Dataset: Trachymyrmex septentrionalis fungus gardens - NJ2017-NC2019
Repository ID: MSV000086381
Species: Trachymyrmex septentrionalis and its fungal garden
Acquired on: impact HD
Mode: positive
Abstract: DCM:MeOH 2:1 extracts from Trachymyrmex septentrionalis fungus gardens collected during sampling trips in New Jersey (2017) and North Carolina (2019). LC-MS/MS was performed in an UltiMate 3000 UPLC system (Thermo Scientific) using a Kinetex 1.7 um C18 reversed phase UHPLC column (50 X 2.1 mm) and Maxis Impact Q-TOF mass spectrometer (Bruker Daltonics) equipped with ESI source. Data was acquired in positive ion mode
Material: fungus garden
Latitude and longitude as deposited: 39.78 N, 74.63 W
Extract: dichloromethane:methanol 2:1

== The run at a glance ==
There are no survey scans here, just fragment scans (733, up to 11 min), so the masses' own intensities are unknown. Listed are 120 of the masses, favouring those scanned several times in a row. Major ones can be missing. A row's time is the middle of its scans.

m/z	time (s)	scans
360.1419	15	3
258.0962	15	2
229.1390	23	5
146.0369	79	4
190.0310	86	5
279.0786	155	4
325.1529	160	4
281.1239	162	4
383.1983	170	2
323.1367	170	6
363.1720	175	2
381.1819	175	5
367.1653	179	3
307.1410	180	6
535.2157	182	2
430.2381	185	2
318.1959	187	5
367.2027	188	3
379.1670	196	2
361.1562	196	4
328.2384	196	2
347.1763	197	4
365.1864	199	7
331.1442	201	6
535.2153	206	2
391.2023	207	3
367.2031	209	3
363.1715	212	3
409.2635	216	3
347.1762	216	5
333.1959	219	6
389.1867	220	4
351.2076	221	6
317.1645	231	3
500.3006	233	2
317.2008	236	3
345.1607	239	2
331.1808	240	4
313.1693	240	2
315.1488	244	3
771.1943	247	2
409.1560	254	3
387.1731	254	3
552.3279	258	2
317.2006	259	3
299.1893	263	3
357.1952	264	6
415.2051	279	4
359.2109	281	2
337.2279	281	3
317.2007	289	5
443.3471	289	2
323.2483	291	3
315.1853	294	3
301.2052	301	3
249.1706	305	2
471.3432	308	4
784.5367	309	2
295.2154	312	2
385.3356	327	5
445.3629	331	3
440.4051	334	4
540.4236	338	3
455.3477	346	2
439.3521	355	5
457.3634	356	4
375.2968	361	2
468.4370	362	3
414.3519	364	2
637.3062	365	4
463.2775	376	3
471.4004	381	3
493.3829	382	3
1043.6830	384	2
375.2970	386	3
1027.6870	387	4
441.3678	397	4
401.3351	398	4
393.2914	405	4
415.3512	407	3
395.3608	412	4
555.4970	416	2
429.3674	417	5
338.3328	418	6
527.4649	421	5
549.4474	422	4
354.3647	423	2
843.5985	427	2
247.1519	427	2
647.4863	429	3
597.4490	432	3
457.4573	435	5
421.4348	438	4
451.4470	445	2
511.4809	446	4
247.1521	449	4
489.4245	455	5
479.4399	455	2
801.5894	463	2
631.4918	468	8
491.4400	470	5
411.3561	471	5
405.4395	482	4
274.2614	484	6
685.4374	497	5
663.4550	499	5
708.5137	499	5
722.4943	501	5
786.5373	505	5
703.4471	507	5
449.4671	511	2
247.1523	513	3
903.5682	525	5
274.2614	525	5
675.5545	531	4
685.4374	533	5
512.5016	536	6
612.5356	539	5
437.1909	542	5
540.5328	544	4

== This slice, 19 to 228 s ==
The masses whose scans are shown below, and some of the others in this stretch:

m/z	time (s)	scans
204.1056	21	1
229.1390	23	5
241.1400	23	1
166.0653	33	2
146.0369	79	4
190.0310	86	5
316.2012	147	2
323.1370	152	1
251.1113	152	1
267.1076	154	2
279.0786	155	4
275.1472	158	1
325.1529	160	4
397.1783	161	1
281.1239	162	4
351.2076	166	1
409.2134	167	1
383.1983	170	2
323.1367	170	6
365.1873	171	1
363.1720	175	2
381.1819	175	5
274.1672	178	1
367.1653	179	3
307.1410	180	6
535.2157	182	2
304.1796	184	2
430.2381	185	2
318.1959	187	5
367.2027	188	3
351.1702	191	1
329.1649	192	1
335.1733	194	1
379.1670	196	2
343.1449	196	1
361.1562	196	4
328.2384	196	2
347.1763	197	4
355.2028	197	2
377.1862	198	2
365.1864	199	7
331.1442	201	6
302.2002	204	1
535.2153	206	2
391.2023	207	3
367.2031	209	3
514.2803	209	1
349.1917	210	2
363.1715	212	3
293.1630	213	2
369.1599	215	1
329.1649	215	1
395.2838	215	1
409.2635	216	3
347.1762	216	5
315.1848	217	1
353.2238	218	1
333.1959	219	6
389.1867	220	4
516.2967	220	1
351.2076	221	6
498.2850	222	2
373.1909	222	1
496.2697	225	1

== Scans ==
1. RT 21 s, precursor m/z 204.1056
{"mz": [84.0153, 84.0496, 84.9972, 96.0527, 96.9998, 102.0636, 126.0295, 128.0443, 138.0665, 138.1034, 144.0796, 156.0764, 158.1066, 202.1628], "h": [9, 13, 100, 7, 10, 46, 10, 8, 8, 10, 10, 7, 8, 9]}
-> Unassigned.

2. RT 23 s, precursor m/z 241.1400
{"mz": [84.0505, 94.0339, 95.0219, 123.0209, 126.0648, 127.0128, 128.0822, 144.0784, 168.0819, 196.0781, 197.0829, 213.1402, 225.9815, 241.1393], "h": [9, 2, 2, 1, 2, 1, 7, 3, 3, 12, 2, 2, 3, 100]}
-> Low-mass fragments fit 128.0822 C5H10N3O+.

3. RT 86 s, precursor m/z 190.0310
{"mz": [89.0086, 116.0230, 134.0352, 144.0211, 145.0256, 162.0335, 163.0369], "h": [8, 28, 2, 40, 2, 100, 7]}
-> Likely calcium adduct ion: CaC6H13NOCl+.

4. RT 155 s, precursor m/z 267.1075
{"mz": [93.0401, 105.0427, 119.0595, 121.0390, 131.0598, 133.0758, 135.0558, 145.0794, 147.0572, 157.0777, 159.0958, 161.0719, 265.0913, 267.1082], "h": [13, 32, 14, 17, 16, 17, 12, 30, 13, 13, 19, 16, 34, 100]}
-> Not annotated.

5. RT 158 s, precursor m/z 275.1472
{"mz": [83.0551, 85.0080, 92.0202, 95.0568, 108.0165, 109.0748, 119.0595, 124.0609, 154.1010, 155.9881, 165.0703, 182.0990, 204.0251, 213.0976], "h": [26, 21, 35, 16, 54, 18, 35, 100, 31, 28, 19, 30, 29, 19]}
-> Not annotated.

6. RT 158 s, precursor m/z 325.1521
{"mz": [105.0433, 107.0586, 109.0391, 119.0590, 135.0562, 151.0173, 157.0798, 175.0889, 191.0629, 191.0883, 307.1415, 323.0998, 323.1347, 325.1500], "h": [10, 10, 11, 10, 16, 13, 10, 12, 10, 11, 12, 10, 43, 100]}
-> Neutral losses: H2O to 307.1415.

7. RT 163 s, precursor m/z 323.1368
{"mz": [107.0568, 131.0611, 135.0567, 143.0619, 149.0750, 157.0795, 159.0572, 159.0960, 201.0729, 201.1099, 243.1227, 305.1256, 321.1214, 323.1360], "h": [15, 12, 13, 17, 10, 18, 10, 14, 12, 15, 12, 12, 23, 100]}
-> Neutral losses: H2O to 305.1256.

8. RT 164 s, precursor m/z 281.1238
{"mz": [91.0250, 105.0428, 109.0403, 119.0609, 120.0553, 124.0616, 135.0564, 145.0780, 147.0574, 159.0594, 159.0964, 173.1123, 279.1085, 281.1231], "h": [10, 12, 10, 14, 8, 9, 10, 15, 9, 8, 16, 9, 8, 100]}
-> Low-mass fragments fit 120.0553 C6H6N3+.

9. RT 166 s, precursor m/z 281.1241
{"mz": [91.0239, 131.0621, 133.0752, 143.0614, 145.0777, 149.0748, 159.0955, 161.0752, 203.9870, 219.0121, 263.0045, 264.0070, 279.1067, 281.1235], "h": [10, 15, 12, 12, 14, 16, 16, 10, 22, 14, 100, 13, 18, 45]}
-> Unassigned.

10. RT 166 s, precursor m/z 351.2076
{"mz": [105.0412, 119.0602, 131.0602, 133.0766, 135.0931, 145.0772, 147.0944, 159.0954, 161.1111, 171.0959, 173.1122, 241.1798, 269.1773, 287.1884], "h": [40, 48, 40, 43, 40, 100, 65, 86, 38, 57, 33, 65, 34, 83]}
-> Low-mass fragments fit 131.0602 C8H7N2+, 119.0602 C7H7N2+.

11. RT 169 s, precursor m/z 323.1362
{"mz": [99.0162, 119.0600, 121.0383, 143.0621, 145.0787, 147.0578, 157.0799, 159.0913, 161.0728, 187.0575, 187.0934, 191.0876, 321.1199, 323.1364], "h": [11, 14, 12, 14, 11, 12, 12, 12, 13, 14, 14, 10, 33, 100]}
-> Low-mass fragments fit 159.0913 C10H11N2+, 119.0600 C7H7N2+. Possible markers: 159.0913 (tryptophan immonium).

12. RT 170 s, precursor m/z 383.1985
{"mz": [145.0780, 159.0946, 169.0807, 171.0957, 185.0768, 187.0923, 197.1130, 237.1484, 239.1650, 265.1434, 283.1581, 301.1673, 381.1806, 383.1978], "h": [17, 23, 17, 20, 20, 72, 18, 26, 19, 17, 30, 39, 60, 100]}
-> Best ion formula, uncertain: C22H27N2O4+.

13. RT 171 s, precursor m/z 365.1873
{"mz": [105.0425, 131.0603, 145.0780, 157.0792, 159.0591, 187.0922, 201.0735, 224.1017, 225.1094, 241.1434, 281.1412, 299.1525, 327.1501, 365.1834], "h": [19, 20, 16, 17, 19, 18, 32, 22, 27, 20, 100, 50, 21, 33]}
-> Best ion formula, uncertain: C22H25N2O3+. Another ion of the same compound would help confirm this. Some main peaks are unassigned, so the spectrum may be mixed.

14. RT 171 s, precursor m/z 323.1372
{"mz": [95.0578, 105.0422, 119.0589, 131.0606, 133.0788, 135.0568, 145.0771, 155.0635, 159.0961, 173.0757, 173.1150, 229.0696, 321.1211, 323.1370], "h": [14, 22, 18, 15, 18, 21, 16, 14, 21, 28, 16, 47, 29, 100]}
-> Low-mass fragments fit 131.0606 C8H7N2+.

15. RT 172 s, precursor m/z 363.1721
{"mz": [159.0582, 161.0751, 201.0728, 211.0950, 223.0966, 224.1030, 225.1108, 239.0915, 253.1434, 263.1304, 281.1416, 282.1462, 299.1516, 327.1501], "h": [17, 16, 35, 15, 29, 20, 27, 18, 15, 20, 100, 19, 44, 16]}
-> Neutral losses: 2 H2O to 327.1501.

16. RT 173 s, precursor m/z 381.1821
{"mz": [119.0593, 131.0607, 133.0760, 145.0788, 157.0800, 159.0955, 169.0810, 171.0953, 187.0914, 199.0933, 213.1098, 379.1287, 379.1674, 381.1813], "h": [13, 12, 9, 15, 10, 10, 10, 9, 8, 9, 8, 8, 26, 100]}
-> Ion formula C22H25N2O4+; adduct and structure open. This scan alone may not settle the call.

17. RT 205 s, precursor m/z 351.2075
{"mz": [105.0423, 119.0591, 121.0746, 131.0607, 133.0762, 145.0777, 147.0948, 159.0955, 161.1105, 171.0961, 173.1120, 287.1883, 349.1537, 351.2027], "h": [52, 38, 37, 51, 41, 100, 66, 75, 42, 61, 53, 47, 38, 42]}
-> Low-mass fragments fit 131.0607 C8H7N2+.

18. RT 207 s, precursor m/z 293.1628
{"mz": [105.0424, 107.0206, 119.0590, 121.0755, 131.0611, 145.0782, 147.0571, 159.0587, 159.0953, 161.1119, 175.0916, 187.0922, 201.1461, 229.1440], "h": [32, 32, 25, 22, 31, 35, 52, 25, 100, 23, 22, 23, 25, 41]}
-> Low-mass fragments fit 121.0755 C7H9N2+.

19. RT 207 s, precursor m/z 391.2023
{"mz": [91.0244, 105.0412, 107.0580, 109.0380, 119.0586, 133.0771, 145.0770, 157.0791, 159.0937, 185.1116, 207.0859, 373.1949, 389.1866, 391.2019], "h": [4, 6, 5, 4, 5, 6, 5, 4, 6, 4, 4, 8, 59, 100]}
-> Best ion formula, uncertain: C24H27N2O3+.

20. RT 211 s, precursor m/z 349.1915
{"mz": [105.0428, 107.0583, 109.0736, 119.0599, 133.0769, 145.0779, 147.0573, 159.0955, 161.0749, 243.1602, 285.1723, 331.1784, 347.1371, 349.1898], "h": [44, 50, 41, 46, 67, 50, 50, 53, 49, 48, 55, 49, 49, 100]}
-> Best ion formula, uncertain: C22H25N2O2+. Another ion of the same compound would help confirm this. Some main peaks are unassigned, so the spectrum may be mixed.

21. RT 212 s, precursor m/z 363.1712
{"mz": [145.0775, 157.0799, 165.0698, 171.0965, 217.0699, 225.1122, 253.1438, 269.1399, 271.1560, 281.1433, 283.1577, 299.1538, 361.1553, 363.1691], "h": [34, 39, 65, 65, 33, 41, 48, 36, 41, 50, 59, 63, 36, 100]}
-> Best ion formula, uncertain: C22H23N2O3+.

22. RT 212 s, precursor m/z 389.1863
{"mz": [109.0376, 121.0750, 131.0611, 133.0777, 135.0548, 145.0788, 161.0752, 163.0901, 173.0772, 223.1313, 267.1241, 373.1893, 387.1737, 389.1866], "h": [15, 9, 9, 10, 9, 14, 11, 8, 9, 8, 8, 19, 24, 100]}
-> Best ion formula, uncertain: C24H25N2O3+. This scan alone may not settle the call.

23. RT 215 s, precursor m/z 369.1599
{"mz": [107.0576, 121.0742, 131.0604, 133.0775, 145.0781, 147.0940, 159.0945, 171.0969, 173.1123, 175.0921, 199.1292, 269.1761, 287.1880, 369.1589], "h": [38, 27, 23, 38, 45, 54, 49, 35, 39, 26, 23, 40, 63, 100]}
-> Low-mass fragments fit 131.0604 C8H7N2+.

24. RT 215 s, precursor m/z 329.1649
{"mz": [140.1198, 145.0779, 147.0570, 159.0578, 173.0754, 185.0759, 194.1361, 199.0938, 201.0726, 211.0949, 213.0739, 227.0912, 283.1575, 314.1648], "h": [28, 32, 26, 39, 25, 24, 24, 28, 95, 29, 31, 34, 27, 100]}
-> Unassigned.

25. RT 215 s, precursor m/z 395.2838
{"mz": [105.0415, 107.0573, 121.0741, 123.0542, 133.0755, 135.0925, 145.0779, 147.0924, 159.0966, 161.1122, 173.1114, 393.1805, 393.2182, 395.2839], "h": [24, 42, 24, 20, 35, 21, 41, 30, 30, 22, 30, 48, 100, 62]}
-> Unassigned.

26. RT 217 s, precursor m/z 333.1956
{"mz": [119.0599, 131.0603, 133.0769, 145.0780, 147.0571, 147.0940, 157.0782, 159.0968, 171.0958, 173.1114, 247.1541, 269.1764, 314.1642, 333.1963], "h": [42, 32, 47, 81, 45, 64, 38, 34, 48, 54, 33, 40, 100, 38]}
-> Low-mass fragments fit 131.0603 C8H7N2+, 119.0599 C7H7N2+.

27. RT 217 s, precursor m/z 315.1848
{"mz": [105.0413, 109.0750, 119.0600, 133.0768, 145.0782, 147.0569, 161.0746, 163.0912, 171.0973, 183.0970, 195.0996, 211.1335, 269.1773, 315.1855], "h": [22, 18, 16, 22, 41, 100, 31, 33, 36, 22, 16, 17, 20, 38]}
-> Low-mass fragments fit 119.0600 C7H7N2+.

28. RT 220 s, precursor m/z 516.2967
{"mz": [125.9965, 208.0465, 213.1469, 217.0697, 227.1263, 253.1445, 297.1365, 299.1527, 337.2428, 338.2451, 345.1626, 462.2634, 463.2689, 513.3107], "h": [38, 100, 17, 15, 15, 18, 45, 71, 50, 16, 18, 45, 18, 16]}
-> Neutral losses: 3 H2O to 462.2634.

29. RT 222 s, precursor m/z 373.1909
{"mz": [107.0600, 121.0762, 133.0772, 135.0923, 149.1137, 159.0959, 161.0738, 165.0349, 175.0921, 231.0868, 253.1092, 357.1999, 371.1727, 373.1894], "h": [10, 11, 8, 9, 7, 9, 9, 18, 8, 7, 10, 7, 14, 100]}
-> Low-mass fragments fit 121.0762 C7H9N2+, 107.0600 C6H7N2+.

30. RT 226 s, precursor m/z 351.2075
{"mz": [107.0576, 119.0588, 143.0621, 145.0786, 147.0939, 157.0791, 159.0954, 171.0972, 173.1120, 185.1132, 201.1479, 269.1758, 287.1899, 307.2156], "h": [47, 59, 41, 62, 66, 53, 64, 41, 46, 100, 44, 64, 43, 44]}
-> Neutral losses: CH2O2 + H2O to 287.1899.

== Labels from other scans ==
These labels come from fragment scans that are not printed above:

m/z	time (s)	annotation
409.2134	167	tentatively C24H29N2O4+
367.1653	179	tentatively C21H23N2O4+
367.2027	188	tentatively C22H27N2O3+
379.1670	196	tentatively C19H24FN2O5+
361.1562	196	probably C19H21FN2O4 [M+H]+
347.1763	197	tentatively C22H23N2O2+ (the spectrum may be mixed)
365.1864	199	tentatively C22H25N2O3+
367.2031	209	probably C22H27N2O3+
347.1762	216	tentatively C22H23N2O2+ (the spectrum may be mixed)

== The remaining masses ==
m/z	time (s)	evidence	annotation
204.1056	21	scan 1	no label
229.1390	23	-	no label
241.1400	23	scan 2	no label
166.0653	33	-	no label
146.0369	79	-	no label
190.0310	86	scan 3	probably a calcium adduct ion
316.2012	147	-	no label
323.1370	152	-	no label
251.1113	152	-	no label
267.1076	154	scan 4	no label
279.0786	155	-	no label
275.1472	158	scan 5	no label
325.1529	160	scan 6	no label
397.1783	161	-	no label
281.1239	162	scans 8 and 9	no label
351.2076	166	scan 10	no label
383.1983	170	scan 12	tentatively C22H27N2O4+
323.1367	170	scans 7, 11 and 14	no label
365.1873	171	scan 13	tentatively C22H25N2O3+ (the spectrum may be mixed)
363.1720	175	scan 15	no label
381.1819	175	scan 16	probably C22H25N2O4+
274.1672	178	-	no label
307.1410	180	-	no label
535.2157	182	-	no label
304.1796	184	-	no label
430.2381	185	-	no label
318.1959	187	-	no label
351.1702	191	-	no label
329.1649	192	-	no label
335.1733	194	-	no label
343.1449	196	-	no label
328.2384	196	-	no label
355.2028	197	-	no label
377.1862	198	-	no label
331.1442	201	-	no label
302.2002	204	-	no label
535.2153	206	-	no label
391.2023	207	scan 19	tentatively C24H27N2O3+
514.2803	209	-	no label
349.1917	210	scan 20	tentatively C22H25N2O2+ (the spectrum may be mixed)
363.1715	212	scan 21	tentatively C22H23N2O3+
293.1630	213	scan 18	no label
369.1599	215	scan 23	no label
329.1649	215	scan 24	no label
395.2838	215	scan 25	no label
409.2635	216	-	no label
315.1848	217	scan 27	no label
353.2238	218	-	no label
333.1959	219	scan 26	no label
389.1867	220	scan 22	tentatively C24H25N2O3+
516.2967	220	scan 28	no label
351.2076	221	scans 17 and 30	no label
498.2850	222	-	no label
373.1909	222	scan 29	no label
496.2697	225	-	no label